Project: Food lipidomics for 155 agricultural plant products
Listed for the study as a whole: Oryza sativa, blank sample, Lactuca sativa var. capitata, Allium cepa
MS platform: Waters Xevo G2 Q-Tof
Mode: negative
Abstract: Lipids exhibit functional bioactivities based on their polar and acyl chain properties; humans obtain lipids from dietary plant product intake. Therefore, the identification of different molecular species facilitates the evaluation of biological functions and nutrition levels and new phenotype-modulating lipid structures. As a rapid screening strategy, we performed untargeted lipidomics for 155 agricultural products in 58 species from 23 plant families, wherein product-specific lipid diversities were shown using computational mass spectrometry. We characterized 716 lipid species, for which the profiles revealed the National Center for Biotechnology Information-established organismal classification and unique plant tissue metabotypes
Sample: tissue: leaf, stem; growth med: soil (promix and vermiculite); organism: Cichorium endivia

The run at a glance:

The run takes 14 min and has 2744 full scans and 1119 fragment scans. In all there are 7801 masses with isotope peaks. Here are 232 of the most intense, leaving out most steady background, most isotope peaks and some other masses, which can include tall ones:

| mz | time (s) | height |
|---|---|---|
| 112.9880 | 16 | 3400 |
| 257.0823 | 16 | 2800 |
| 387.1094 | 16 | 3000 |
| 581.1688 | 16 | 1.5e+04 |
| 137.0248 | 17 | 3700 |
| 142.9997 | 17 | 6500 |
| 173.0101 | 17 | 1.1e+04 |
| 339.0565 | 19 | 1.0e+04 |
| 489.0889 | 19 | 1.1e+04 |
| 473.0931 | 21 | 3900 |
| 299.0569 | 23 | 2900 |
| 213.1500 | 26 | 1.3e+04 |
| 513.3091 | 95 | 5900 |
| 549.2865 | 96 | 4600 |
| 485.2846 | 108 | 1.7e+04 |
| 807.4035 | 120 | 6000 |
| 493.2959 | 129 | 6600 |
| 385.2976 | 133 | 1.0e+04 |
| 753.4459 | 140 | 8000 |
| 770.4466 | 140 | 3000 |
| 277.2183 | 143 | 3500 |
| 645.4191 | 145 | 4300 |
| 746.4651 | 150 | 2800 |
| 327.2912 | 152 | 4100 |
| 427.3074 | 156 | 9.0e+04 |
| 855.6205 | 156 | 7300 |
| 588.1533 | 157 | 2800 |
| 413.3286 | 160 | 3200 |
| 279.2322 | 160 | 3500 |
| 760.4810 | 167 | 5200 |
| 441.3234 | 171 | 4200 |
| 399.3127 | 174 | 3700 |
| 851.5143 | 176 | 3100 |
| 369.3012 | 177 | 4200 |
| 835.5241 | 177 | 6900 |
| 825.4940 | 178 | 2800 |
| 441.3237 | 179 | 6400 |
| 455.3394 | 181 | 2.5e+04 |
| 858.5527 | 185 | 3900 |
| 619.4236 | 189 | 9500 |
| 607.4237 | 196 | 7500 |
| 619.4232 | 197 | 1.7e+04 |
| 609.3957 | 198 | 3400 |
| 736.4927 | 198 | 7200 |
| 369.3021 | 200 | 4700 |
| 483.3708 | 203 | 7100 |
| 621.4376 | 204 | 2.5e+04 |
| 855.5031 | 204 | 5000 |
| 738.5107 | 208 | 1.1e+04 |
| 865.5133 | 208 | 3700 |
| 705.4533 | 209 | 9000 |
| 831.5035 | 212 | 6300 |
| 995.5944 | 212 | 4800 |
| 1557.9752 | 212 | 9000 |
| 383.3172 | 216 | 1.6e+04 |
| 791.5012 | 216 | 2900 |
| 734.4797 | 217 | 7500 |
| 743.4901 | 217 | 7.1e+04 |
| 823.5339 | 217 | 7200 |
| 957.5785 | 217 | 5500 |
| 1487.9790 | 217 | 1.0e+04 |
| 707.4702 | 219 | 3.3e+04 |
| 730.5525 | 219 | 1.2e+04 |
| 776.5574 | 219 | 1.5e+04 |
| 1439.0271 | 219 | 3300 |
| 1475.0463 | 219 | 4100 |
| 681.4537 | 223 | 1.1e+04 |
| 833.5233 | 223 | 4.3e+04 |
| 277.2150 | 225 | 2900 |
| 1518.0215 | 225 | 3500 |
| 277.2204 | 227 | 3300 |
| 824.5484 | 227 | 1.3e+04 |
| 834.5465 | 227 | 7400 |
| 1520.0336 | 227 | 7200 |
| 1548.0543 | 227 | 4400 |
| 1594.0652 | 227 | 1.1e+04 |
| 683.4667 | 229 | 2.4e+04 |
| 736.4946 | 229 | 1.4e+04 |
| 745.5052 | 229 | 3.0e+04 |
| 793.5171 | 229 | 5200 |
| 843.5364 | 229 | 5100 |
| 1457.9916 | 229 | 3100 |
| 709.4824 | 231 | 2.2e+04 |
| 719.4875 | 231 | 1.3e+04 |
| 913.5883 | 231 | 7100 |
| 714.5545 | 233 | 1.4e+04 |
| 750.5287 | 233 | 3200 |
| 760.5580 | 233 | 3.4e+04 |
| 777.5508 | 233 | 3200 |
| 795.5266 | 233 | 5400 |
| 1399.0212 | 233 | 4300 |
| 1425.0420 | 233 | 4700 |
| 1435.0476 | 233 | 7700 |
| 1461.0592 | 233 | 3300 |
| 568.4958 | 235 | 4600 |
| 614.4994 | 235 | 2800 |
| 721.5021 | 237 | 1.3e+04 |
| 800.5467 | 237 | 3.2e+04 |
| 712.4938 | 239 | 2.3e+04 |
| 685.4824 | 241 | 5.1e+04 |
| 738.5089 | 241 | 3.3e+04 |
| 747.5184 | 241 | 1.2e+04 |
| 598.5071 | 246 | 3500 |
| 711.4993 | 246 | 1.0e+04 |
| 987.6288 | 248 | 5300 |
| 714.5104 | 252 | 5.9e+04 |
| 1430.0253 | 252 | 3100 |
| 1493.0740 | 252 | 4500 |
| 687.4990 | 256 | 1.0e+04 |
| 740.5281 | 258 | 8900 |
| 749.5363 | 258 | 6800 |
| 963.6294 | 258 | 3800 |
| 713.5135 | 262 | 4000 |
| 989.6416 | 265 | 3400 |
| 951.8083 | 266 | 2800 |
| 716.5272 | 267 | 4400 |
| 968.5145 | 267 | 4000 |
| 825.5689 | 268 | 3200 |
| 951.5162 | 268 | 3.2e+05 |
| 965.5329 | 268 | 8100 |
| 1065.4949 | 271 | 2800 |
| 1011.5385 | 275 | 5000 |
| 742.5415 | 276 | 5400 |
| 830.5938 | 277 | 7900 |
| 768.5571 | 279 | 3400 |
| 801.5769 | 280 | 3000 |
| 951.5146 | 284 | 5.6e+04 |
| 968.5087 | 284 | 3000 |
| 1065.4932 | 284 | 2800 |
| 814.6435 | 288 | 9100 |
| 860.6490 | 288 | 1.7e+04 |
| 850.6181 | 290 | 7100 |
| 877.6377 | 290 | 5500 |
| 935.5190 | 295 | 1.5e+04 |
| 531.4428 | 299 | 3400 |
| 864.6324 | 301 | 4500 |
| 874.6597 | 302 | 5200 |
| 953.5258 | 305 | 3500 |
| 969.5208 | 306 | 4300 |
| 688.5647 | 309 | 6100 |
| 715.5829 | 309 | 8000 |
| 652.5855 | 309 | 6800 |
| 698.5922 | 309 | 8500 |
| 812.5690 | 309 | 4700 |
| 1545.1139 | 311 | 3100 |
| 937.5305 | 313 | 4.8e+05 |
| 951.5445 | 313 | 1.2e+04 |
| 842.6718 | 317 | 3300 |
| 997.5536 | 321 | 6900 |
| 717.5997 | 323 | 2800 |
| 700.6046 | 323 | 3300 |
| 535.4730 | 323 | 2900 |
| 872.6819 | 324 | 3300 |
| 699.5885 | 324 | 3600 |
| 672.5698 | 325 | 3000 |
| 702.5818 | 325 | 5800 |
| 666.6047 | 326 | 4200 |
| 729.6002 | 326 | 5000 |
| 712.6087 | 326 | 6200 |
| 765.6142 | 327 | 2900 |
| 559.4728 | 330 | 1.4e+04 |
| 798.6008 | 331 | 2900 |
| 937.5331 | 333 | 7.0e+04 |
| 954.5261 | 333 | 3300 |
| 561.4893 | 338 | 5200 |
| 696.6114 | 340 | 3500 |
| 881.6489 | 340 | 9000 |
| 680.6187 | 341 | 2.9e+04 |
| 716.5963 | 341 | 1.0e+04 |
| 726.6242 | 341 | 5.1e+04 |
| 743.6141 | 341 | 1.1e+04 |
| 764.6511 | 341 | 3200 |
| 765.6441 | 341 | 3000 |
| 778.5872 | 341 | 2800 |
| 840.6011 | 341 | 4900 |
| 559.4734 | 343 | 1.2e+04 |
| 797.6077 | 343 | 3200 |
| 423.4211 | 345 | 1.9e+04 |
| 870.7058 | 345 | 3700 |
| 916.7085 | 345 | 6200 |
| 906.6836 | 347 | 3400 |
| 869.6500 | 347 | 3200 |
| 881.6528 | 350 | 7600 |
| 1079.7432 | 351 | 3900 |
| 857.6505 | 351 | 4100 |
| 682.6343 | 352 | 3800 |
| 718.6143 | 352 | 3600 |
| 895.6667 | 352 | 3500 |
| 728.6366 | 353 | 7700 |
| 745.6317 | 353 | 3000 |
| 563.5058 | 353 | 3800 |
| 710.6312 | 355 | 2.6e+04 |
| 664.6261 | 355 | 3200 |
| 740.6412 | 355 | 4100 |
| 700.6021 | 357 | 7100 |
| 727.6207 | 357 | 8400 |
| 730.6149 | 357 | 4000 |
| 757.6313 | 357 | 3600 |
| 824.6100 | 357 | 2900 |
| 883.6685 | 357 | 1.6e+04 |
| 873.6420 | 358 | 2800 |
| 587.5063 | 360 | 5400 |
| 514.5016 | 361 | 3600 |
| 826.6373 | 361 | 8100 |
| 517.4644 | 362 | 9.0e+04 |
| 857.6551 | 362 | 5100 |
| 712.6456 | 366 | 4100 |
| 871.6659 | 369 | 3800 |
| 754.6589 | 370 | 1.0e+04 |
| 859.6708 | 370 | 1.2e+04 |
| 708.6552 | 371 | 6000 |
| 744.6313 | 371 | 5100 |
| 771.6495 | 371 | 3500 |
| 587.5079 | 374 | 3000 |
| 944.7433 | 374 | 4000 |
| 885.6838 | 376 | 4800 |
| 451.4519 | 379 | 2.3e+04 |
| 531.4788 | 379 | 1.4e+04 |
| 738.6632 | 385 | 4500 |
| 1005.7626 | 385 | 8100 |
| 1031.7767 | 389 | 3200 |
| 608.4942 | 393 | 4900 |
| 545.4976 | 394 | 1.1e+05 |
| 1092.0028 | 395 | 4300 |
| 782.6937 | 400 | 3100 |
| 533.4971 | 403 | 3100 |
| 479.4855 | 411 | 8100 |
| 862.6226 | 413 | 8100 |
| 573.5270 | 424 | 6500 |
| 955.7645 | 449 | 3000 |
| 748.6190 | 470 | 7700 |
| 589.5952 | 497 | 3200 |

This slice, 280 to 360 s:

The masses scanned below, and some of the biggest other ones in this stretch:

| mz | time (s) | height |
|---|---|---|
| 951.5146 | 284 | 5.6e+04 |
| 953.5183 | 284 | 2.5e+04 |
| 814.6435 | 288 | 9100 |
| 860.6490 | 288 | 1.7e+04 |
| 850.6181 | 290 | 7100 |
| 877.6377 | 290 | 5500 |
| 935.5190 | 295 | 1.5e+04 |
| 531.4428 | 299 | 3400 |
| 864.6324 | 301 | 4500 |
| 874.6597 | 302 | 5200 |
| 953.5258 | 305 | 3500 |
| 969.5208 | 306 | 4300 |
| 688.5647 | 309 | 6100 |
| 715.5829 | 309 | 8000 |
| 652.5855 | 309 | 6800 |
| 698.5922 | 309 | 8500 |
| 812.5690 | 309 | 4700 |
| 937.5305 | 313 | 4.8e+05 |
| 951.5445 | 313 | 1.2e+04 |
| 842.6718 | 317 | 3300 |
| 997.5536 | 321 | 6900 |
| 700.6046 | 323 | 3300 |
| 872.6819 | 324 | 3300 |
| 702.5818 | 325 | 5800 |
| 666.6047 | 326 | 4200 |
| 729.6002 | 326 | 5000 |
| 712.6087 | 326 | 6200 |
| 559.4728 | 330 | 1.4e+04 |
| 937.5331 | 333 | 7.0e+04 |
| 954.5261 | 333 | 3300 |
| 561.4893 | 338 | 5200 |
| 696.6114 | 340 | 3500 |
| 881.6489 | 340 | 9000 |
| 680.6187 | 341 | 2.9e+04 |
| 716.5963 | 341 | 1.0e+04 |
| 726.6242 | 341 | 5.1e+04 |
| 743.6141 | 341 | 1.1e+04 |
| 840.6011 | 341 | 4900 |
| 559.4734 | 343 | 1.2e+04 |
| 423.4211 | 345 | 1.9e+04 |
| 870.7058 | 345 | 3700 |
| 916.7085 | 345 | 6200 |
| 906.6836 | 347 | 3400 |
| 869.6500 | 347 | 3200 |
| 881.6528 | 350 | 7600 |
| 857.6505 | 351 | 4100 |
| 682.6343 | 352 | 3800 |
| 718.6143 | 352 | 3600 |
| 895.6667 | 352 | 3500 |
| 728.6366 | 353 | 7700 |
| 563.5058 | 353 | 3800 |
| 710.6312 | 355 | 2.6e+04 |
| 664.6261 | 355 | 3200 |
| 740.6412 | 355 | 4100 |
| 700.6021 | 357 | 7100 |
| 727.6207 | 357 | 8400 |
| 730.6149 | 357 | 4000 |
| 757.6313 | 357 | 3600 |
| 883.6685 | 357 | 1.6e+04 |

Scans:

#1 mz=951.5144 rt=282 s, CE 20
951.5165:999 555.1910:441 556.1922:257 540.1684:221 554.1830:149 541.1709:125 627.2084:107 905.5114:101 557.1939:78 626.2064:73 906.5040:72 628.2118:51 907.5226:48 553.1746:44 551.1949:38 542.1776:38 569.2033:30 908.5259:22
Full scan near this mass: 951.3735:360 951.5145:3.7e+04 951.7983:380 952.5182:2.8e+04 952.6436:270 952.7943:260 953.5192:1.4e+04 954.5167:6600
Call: Mass differences fit CO2 to 907.5226, CH2O2 to 905.5114.

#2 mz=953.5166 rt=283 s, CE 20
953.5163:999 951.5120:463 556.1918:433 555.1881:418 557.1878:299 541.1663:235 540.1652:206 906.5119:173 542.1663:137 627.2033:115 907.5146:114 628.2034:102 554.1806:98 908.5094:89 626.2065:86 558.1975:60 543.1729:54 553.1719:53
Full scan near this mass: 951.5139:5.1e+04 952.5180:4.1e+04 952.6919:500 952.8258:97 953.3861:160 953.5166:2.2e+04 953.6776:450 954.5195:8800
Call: Mass differences fit CH2O2 to 907.5146.

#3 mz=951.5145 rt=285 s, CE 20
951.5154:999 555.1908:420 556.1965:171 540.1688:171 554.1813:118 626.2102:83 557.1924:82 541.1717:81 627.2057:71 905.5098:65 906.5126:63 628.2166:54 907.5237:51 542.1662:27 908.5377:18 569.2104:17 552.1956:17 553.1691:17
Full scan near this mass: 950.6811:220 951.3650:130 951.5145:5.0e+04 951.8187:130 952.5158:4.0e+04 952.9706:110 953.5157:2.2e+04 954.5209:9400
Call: Mass differences fit CO2 to 907.5237, CH2O2 to 905.5098.

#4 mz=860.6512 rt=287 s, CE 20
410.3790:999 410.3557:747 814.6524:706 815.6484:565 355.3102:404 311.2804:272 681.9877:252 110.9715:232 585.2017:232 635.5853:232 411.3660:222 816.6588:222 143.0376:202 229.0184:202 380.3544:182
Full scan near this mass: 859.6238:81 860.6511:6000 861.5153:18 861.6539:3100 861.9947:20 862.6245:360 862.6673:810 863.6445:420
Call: Best ion formula, uncertain: C47H90NO12-. Estimated probability 0.82.
Peak formulas, by exact mass: 411.3660: C29H47O- | 410.3790: C29H48N- | 380.3544: C24H46NO2-

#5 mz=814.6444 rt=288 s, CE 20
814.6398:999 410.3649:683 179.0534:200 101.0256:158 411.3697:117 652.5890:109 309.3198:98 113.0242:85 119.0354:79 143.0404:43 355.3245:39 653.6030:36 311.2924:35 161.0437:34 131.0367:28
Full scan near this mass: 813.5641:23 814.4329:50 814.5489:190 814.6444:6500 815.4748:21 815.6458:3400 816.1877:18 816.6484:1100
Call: Comes out with scan 4, and together they fit one molecule, C46H89NO10, as [M+HCOO]- there and [M-H]- here. Tentatively the lipid HexCer 40:1;O4 (C46H89NO10, [M-H]-). Estimated probability 0.65.
Peak formulas, by exact mass: 814.6398: precursor | 652.5890: C40H78NO5- | 410.3649: C25H48NO3- | 119.0354: C4H7O4- | 113.0242: C5H5O3- | 101.0256: C4H5O3-

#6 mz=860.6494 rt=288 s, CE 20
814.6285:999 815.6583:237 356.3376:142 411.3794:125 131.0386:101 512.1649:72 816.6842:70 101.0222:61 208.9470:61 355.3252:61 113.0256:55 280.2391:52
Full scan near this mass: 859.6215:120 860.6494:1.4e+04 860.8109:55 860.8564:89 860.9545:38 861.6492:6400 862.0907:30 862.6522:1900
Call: Appears at about the same time as scan 5, and the two masses fit one molecule, C46H89NO10, as [M-H]- there and [M+HCOO]- here. That would make the ion C47H90NO12-.

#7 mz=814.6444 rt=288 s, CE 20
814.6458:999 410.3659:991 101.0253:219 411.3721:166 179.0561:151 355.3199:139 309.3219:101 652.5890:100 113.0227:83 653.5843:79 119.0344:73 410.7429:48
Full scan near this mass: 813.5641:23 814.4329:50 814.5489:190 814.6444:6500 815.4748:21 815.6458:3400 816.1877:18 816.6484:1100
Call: Comes out with scan 4, and the two masses fit one molecule, C46H89NO10, as [M+HCOO]- there and [M-H]- here. Tentatively the lipid HexCer 40:1;O4 (C46H89NO10, [M-H]-). Estimated probability 0.65.
Peak formulas, by exact mass: 814.6458: precursor | 653.5843: C44H77O3- | 652.5890: C40H78NO5- | 410.3659: C25H48NO3- | 355.3199: C22H43O3- | 179.0561: C6H11O6- | 119.0344: C4H7O4- | 101.0253: C4H5O3-

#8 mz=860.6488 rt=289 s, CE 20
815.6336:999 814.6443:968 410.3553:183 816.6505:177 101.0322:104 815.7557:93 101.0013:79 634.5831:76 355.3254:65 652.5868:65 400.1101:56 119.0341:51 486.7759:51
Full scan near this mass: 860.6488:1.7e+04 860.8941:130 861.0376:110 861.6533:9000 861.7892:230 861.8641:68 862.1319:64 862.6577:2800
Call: Appears at about the same time as scan 5, and together they fit one molecule, C46H89NO10, as [M-H]- there and [M+HCOO]- here. So this ion is probably C47H90NO12-.

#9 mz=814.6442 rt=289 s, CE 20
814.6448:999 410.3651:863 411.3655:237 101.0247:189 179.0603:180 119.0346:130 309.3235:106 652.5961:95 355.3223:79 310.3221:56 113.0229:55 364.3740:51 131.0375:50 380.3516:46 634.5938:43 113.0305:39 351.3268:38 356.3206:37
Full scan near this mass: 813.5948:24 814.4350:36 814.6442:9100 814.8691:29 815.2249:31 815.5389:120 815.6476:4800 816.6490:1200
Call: Elutes with scan 4, and the two masses fit one molecule, C46H89NO10, as [M+HCOO]- there and [M-H]- here. Tentatively the lipid HexCer 40:1;O4 (C46H89NO10, [M-H]-). Estimated probability 0.63.
Peak formulas, by exact mass: 814.6448: precursor | 634.5938: C44H76NO- | 411.3655: C29H47O- | 410.3651: C25H48NO3- | 380.3516: C24H46NO2- | 355.3223: C22H43O3- | 351.3268: C23H43O2- | 119.0346: C4H7O4- | 101.0247: C4H5O3-

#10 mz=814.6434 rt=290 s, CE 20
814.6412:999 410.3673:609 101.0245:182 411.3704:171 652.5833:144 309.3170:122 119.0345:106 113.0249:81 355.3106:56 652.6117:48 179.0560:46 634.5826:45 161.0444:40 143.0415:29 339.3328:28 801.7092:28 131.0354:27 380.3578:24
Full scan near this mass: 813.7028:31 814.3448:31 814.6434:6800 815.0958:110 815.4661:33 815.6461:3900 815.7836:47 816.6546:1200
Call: Comes out with scan 4, and the two masses fit one molecule, C46H89NO10, as [M+HCOO]- there and [M-H]- here. Going by this scan only: Small ions: 113.0249 C5H5O3-, 101.0245 C4H5O3-.

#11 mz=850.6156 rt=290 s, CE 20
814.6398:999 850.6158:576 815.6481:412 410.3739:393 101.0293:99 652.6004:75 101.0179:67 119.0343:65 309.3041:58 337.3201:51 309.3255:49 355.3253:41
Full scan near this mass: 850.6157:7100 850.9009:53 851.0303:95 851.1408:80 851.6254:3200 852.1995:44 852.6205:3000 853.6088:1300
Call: Comes out with scan 5, and the two masses fit one molecule, C46H89NO10, as [M-H]- there and [M+Cl]- here. [M+Cl]- of HexCer 40:1;O4, C46H89NO10. A better scan would help confirm this. Estimated probability 0.91.
Peak formulas, by exact mass: 850.6158: precursor | 814.6398: C46H88NO10- (loss of HCl) | 652.6004: C44H78NO2- | 119.0343: C4H7O4-

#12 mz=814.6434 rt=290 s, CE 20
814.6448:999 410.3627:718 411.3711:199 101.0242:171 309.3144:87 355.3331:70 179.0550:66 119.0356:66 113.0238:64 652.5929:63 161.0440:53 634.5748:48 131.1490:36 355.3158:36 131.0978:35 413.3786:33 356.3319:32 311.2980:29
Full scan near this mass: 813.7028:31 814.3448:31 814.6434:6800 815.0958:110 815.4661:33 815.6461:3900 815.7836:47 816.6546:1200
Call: Comes out with scan 11, and together they fit one molecule, C46H89NO10, as [M+Cl]- there and [M-H]- here. Tentatively the lipid HexCer 40:1;O4 (C46H89NO10, [M-H]-). Estimated probability 0.63.
Peak formulas, by exact mass: 814.6448: precursor | 652.5929: C40H78NO5- | 634.5748: C40H76NO4- | 413.3786: C29H49O- | 410.3627: C25H48NO3- | 356.3319: C25H42N- | 311.2980: C20H39O2- | 309.3144: C21H41O- | 179.0550: C6H11O6- | 119.0356: C4H7O4- | 113.0238: C5H5O3- | 101.0242: C4H5O3-

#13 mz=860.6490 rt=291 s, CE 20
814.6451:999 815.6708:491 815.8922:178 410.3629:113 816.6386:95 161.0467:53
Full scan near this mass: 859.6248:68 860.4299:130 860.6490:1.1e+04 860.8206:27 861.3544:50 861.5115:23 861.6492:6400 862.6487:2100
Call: Elutes with scan 11, and the two masses fit one molecule, C46H89NO10, as [M+Cl]- there and [M+HCOO]- here. That would make the ion C47H90NO12-.
Peak formulas, by exact mass: 814.6451: C46H88NO10- (loss of CH2O2) | 410.3629: C25H48NO3- | 161.0467: C6H9O5-

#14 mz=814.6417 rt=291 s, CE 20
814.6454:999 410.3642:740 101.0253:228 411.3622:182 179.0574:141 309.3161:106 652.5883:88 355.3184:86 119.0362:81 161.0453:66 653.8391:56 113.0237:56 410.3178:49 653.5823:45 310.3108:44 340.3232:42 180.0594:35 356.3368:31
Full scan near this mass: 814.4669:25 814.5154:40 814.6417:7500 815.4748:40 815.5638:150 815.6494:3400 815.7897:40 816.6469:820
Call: Appears at about the same time as scan 11, and together they fit one molecule, C46H89NO10, as [M+Cl]- there and [M-H]- here. Tentatively the lipid HexCer 40:1;O4 (C46H89NO10, [M-H]-). Estimated probability 0.64.
Peak formulas, by exact mass: 814.6454: precursor | 652.5883: C40H78NO5- | 411.3622: C29H47O- | 410.3642: C25H48NO3- | 340.3232: C21H42NO2- | 310.3108: C20H40NO- | 309.3161: C21H41O- | 179.0574: C6H11O6- | 161.0453: C6H9O5- | 119.0362: C4H7O4- | 113.0237: C5H5O3- | 101.0253: C4H5O3-

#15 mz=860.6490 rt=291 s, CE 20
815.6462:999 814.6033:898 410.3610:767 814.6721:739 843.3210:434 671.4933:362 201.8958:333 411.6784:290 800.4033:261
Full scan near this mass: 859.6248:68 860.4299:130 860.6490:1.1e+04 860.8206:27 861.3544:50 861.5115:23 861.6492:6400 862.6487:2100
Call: Elutes with scan 11, and together they fit one molecule, C46H89NO10, as [M+Cl]- there and [M+HCOO]- here. That would make the ion C47H90NO12-.
Peak formulas, by exact mass: 814.6033: C45H84NO11- (loss of C2H6O) | 671.4933: C34H71O12- | 410.3610: C25H48NO3-

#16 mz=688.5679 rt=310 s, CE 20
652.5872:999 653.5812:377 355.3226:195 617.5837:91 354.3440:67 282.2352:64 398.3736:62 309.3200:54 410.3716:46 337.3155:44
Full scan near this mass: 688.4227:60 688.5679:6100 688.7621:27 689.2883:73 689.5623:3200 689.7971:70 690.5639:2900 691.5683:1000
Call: Tentatively the lipid Cer 40:1;O4 (C40H79NO5, [M+Cl]-). Another ion of the same compound would help confirm this. Estimated probability 0.51.
Peak formulas, by exact mass: 652.5872: C40H78NO5- (loss of HCl) | 355.3226: C22H43O3-

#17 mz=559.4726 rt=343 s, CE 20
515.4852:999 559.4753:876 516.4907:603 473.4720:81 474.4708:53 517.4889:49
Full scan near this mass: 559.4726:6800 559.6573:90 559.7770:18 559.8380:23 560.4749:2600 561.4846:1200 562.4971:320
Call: C36H63O4-; most likely C36H64O4 as [M-H]-. No structure assigned. A better scan would help confirm this. Estimated probability 0.90.
Peak formulas, by exact mass: 559.4753: precursor | 515.4852: C35H63O2- (loss of CO2) | 473.4720: C33H61O- (loss of C3H2O3)
Ranked candidates for C36H64O4 [M-H]-: CCCCCCCCCCCCCCCCCCCCCCCCCCCCCC(=O)c1c(O)cc(O)cc1O (in silico) (0.17) | not listed (0.83)

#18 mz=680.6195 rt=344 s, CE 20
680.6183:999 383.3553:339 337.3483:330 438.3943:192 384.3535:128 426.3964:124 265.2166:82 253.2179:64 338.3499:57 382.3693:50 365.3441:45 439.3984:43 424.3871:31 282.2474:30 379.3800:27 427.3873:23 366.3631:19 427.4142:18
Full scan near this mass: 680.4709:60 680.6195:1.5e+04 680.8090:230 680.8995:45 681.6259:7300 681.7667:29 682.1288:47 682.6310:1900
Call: C42H82NO5-; most likely C42H83NO5 as [M-H]-. No structure assigned. Estimated probability 0.98. Likely class: Sphingolipids.
Peak formulas, by exact mass: 680.6183: precursor | 438.3943: C27H52NO3- | 427.4142: C27H55O3- | 426.3964: C26H52NO3- | 383.3553: C24H47O3- | 382.3693: C24H48NO2- | 365.3441: C24H45O2- | 337.3483: C23H45O- | 265.2166: C17H29O2- | 253.2179: C16H29O2-

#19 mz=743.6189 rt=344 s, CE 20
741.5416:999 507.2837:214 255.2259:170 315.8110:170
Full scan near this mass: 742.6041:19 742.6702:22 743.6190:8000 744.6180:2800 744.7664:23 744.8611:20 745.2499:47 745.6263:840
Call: Elutes with scan 18, and the two masses fit one molecule, C42H83NO5, as [M-H]- there and [M+NO3]- here. Going by this scan only: Best ion formula, uncertain: C47H83O6-. A better scan would help confirm this. Much of the strong signal is not assigned to this ion.

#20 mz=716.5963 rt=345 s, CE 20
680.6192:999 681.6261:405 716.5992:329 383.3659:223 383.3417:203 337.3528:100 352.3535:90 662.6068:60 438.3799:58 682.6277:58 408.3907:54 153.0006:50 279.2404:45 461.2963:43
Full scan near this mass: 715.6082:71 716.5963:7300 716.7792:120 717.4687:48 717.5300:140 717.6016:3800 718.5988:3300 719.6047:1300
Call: Elutes with scan 18, and together they fit one molecule, C42H83NO5, as [M-H]- there and [M+Cl]- here. The ion is then C42H83ClNO5-.
Peak formulas, by exact mass: 716.5992: precursor | 680.6192: C42H82NO5- (loss of HCl) | 662.6068: C42H80NO4- | 383.3659: C28H47-

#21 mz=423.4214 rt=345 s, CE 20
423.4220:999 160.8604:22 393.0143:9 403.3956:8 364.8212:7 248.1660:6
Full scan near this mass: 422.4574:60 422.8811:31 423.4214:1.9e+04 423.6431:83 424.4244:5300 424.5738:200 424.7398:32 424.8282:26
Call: Best ion formula, uncertain: C28H55O2-.

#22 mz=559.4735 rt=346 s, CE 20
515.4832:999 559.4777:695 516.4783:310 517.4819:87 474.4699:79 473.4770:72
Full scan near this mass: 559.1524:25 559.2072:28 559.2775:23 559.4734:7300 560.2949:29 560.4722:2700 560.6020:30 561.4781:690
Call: C36H63O4-; most likely C36H64O4 as [M-H]-. No structure assigned. Estimated probability 0.97.
Peak formulas, by exact mass: 559.4777: precursor | 515.4832: C35H63O2- (loss of CO2) | 473.4770: C33H61O- (loss of C3H2O3)

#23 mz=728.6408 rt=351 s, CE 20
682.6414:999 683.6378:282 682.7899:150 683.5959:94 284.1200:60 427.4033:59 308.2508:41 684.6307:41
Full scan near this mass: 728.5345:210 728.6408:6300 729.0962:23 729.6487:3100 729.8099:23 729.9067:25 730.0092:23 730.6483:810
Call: Composition C43H86NO7-; not identified further. Estimated probability 1.00. Likely class: Sphingolipids.
Peak formulas, by exact mass: 682.6414: C42H84NO5- (loss of CH2O2)

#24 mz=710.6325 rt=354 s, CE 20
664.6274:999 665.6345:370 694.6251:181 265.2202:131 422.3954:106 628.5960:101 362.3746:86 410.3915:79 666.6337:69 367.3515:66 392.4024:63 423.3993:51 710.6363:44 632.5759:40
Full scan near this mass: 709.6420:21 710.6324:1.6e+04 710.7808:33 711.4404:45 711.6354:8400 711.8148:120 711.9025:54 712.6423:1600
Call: Composition C43H84NO6-; not identified further. Estimated probability 1.00. Likely class: Sphingolipids.
Peak formulas, by exact mass: 710.6363: precursor | 664.6274: C42H82NO4- (loss of CH2O2)

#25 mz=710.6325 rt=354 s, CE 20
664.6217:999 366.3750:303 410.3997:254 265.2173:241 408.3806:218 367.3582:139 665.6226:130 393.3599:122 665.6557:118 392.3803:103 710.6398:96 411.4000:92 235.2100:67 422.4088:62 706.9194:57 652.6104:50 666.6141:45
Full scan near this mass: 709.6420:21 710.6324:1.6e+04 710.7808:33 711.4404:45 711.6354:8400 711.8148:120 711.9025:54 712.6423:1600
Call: Composition C43H84NO6-; not identified further. Estimated probability 0.99. Likely class: Sphingolipids.
Peak formulas, by exact mass: 664.6217: C42H82NO4- (loss of CH2O2) | 410.3997: C26H52NO2- | 367.3582: C24H47O2- | 366.3750: C24H48NO- | 265.2173: C17H29O2-

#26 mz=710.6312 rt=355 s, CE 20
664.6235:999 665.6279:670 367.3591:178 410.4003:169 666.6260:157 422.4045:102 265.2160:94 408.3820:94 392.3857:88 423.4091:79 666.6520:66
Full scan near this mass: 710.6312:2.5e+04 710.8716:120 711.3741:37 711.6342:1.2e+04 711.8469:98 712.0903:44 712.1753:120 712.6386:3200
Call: Composition C43H84NO6-; not identified further. Estimated probability 1.00. Likely class: Sphingolipids.
Peak formulas, by exact mass: 664.6235: C42H82NO4- (loss of CH2O2) | 410.4003: C26H52NO2- | 408.3820: C26H50NO2- | 367.3591: C24H47O2- | 265.2160: C17H29O2-

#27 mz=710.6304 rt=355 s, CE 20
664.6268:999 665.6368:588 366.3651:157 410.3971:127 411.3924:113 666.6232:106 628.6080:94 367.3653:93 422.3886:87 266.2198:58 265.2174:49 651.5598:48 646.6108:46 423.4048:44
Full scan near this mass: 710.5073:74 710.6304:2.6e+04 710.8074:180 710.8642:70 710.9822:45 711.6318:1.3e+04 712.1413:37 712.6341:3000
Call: Composition C43H84NO6-; not identified further. Estimated probability 0.99. Likely class: Sphingolipids.
Peak formulas, by exact mass: 664.6268: C42H82NO4- (loss of CH2O2) | 651.5598: C40H75O6- (loss of C3H9N) | 646.6108: C42H80NO3- (loss of CH2O2 + H2O) | 628.6080: C42H78NO2- | 410.3971: C26H52NO2- | 265.2174: C17H29O2-

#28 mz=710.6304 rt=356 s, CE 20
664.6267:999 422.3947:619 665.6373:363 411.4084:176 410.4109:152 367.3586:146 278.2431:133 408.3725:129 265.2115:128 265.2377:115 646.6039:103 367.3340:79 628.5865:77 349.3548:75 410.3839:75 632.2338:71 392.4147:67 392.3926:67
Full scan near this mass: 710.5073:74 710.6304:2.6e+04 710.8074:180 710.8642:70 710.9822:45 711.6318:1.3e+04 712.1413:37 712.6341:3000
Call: Composition C43H84NO6-; not identified further. Estimated probability 0.97. Likely class: Sphingolipids.
Peak formulas, by exact mass: 664.6267: C42H82NO4- (loss of CH2O2) | 646.6039: C38H80NO6- (loss of C5H4) | 628.5865: C38H78NO5- (loss of C5H6O) | 392.3926: C26H50NO- | 367.3586: C24H47O2- | 367.3340: C27H43-

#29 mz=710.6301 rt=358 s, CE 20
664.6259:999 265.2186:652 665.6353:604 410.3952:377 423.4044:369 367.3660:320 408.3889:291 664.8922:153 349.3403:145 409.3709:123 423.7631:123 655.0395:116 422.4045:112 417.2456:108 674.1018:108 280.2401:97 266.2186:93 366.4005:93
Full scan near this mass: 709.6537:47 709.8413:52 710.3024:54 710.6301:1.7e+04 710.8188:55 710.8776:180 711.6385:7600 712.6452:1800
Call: Composition C43H84NO6-; not identified further. Estimated probability 0.92. Likely class: Sphingolipids.
Peak formulas, by exact mass: 664.6259: C42H82NO4- (loss of CH2O2) | 409.3709: C26H49O3- | 265.2186: C17H29O2-

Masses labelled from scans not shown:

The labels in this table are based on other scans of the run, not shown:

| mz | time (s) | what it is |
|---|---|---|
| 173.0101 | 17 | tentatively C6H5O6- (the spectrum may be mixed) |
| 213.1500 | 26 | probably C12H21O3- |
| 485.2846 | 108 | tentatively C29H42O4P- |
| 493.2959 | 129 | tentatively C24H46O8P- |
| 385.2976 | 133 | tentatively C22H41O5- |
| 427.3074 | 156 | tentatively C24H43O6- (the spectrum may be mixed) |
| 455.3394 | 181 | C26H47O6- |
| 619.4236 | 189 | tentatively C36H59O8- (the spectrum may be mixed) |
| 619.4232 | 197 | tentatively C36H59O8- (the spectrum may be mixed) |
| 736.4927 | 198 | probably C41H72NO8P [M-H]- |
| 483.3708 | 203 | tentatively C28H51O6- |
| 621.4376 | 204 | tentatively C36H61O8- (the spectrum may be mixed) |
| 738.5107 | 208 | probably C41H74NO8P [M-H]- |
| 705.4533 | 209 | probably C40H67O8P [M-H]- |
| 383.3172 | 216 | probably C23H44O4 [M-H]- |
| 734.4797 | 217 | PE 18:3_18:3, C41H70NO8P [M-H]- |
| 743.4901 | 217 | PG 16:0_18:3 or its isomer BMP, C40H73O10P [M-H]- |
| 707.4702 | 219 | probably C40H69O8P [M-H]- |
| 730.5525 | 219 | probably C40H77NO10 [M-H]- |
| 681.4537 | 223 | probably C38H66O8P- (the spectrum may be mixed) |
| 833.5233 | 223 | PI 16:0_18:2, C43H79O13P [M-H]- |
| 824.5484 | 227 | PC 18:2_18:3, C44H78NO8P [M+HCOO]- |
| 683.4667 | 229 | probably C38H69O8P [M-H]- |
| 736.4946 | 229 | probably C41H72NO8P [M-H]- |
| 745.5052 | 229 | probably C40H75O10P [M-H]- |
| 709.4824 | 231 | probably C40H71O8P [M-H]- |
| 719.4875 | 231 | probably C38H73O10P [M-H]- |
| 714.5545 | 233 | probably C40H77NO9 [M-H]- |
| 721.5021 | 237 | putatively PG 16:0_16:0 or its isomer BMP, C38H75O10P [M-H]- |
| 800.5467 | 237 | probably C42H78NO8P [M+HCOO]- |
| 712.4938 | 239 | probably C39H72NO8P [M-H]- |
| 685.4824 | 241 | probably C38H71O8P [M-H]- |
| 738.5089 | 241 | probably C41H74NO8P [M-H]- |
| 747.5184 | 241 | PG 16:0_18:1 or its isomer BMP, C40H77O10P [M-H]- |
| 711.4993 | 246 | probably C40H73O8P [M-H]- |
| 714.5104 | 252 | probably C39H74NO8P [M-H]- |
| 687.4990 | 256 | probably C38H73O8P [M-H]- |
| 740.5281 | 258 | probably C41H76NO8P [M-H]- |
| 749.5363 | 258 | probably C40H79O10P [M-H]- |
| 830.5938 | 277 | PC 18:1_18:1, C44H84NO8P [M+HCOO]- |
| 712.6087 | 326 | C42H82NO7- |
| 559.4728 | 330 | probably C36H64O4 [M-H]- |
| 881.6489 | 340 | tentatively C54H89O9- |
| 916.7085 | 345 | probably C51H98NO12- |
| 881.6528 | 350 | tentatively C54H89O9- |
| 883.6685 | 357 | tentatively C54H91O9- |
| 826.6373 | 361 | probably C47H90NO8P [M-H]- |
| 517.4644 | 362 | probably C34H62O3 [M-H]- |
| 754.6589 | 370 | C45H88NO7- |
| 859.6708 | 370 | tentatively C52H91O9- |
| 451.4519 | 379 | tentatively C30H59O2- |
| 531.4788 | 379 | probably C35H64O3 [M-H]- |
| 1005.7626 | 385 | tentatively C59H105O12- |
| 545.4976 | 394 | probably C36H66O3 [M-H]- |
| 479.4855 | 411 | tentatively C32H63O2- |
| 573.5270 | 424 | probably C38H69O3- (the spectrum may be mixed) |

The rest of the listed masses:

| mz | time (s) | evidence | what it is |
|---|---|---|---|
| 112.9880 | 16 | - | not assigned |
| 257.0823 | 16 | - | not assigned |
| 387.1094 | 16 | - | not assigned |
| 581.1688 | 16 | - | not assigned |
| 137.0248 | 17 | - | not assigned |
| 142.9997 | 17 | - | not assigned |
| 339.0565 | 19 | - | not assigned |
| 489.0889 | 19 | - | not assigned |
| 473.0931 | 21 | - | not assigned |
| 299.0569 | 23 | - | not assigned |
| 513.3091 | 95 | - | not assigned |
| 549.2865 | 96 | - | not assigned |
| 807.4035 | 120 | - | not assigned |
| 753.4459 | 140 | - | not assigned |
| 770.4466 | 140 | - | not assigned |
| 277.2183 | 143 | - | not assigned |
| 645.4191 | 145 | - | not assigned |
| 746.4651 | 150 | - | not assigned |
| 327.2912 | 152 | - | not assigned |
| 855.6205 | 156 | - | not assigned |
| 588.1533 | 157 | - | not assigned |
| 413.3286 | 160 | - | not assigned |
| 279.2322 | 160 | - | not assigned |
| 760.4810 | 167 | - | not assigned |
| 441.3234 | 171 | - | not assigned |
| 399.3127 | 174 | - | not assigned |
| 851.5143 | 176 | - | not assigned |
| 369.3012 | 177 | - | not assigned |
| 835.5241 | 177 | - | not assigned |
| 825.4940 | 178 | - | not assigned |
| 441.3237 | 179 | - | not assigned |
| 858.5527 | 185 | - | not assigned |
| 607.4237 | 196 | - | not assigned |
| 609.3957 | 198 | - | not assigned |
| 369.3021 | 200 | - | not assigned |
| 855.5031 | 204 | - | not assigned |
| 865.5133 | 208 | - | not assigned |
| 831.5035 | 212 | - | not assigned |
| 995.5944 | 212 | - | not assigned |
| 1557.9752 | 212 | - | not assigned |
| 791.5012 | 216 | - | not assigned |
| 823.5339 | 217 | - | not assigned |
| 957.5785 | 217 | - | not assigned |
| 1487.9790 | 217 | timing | probably [2M-H]- of the molecule that gives 743.4901 (PG 16:0_18:3 or its isomer BMP) |
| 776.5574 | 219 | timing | probably [M+HCOO]- of the molecule that gives 730.5525 (C40H77NO10) |
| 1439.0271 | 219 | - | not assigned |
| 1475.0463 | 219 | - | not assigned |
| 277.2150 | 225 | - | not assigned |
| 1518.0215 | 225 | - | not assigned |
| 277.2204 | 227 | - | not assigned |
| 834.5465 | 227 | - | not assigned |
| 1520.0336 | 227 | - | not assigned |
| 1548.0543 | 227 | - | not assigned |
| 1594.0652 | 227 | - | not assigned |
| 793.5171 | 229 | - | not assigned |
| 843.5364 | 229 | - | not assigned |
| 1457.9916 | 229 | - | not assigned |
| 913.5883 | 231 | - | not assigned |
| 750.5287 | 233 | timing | probably [M+Cl]- of the molecule that gives 714.5545 (C40H77NO9) |
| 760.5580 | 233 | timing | probably [M+HCOO]- of the molecule that gives 714.5545 (C40H77NO9) |
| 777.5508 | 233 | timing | probably [M+NO3]- of the molecule that gives 714.5545 (C40H77NO9) |
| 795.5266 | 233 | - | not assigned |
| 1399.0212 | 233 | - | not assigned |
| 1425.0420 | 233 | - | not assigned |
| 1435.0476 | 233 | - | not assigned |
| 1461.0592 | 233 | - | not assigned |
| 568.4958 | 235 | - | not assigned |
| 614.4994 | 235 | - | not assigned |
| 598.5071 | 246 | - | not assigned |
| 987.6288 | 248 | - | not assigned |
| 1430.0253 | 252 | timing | probably [2M-H]- of the molecule that gives 714.5104 (C39H74NO8P) |
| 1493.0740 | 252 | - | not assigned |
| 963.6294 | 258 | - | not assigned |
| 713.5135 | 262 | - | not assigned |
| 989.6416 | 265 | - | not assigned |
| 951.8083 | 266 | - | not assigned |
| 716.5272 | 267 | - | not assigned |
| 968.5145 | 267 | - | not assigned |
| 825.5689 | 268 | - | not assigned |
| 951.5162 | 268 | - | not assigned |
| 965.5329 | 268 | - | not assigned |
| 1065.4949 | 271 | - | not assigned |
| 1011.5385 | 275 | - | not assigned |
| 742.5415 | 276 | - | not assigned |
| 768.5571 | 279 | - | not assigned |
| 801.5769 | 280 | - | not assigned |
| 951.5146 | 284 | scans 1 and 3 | not assigned |
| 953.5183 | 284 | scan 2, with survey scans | probably an isotope peak of 951.5146 |
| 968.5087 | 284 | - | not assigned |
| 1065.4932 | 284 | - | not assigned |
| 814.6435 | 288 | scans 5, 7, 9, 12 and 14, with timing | probably [M-H]- of the molecule that gives 850.6181 (likely HexCer 40:1;O4) |
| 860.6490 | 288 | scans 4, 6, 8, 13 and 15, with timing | probably [M+HCOO]- of the molecule that gives 850.6181 (likely HexCer 40:1;O4) |
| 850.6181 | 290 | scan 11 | likely HexCer 40:1;O4, C46H89NO10 [M+Cl]- |
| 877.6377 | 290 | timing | probably [M+NO3]- of the molecule that gives 850.6181 (likely HexCer 40:1;O4) |
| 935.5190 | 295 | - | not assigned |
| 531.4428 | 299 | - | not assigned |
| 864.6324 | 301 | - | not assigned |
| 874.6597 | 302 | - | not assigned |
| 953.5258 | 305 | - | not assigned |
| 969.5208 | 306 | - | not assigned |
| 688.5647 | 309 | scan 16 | tentatively Cer 40:1;O4, C40H79NO5 [M+Cl]- |
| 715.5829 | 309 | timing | probably [M+NO3]- of the molecule that gives 688.5647 (tentatively Cer 40:1;O4) |
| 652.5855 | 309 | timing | probably [M-H]- of the molecule that gives 688.5647 (tentatively Cer 40:1;O4) |
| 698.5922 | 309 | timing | probably [M+HCOO]- of the molecule that gives 688.5647 (tentatively Cer 40:1;O4) |
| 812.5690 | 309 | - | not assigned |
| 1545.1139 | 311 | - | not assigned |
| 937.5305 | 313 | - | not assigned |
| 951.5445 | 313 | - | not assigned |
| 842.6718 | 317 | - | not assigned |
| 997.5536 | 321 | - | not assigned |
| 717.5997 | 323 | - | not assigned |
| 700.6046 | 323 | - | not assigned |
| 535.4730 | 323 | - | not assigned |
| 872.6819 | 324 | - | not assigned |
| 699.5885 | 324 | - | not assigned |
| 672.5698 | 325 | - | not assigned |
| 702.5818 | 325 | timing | probably [M+Cl]- of the molecule that gives 712.6087 (C41H81NO5) |
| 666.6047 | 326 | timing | probably [M-H]- of the molecule that gives 712.6087 (C41H81NO5) |
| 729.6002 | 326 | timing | probably [M+NO3]- of the molecule that gives 712.6087 (C41H81NO5) |
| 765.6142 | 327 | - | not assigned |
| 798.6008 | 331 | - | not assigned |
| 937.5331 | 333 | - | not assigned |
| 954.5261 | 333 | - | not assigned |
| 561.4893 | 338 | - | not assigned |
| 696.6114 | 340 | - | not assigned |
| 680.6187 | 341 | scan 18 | probably C42H83NO5 [M-H]- |
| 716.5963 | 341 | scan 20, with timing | probably [M+Cl]- of the molecule that gives 680.6187 (C42H83NO5) |
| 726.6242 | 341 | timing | probably [M+HCOO]- of the molecule that gives 680.6187 (C42H83NO5) |
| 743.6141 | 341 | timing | probably [M+NO3]- of the molecule that gives 680.6187 (C42H83NO5) |
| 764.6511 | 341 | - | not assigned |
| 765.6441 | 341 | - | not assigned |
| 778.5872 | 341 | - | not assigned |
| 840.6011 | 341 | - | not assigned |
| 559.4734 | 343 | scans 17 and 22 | probably C36H64O4 [M-H]- |
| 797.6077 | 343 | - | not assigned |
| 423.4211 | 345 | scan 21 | tentatively C28H55O2- |
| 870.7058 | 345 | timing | probably [M-H]- of the molecule that gives 916.7085 (C50H97NO10) |
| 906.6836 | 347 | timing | probably [M+Cl]- of the molecule that gives 916.7085 (C50H97NO10) |
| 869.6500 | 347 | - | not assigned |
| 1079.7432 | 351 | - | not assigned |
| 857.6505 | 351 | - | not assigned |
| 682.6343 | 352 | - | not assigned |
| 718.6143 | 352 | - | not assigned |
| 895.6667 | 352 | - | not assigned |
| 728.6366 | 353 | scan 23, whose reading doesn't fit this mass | not assigned |
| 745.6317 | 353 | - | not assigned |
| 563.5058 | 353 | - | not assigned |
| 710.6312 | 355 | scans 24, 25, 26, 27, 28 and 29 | C43H84NO6- |
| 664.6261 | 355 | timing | probably an in-source fragment of the molecule that gives 710.6312 (C43H84NO6-) |
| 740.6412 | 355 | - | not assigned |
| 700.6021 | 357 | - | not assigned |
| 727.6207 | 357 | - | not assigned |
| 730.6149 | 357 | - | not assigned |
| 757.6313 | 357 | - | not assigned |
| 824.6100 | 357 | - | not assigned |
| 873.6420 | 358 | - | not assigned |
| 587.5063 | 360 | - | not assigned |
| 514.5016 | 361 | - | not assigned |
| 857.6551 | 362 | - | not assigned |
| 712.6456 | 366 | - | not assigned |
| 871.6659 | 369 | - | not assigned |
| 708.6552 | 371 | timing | probably [M-H]- of the molecule that gives 754.6589 (C44H87NO5) |
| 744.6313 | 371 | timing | probably [M+Cl]- of the molecule that gives 754.6589 (C44H87NO5) |
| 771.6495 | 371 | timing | probably [M+NO3]- of the molecule that gives 754.6589 (C44H87NO5) |
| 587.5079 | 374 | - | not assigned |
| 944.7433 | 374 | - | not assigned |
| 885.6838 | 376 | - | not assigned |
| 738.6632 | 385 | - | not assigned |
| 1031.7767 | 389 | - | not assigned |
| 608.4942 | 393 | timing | probably [M+NO3]- of the molecule that gives 545.4976 (C36H66O3) |
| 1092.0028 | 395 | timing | probably [2M-H]- of the molecule that gives 545.4976 (C36H66O3) |
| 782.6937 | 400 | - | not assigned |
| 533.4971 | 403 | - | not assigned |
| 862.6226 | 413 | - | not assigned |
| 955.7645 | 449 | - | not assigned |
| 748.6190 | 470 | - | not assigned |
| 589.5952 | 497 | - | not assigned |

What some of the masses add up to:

- At 217 s, 2 masses probably come from one molecule, PG 16:0_18:3 or its isomer BMP (C40H73O10P): 743.4901 [M-H]- and 1487.9790 [2M-H]-.
- At 219 s, 2 masses probably come from one molecule, C40H77NO10: 730.5525 [M-H]- and 776.5574 [M+HCOO]-.
- At 233 s, 4 masses probably come from one molecule, C40H77NO9: 714.5545 [M-H]-, 760.5580 [M+HCOO]-, 750.5287 [M+Cl]- and 777.5508 [M+NO3]-.
- At 252 s, 2 masses probably come from one molecule, C39H74NO8P: 714.5104 [M-H]- and 1430.0253 [2M-H]-.
- At 290 s, 4 masses probably come from one molecule, likely HexCer 40:1;O4 (C46H89NO10): 850.6181 [M+Cl]-, 814.6435 [M-H]-, 860.6490 [M+HCOO]- and 877.6377 [M+NO3]-.
- At 309 s, 4 masses probably come from one molecule, tentatively Cer 40:1;O4 (C40H79NO5): 688.5647 [M+Cl]-, 652.5855 [M-H]-, 698.5922 [M+HCOO]- and 715.5829 [M+NO3]-.
- At 326 s, 4 masses probably come from one molecule, C41H81NO5: 712.6087 [M+HCOO]-, 666.6047 [M-H]-, 702.5818 [M+Cl]- and 729.6002 [M+NO3]-.
- At 341 s, 4 masses probably come from one molecule, C42H83NO5: 680.6187 [M-H]-, 726.6242 [M+HCOO]-, 716.5963 [M+Cl]- and 743.6141 [M+NO3]-.
- At 345 s, 3 masses probably come from one molecule, C50H97NO10: 916.7085 [M+HCOO]-, 870.7058 [M-H]- and 906.6836 [M+Cl]-.
- At 370 s, 4 masses probably come from one molecule, C44H87NO5: 754.6589 [M+HCOO]-, 708.6552 [M-H]-, 744.6313 [M+Cl]- and 771.6495 [M+NO3]-.
- At 394 s, 3 masses probably come from one molecule, C36H66O3: 545.4976 [M-H]-, 608.4942 [M+NO3]- and 1092.0028 [2M-H]-.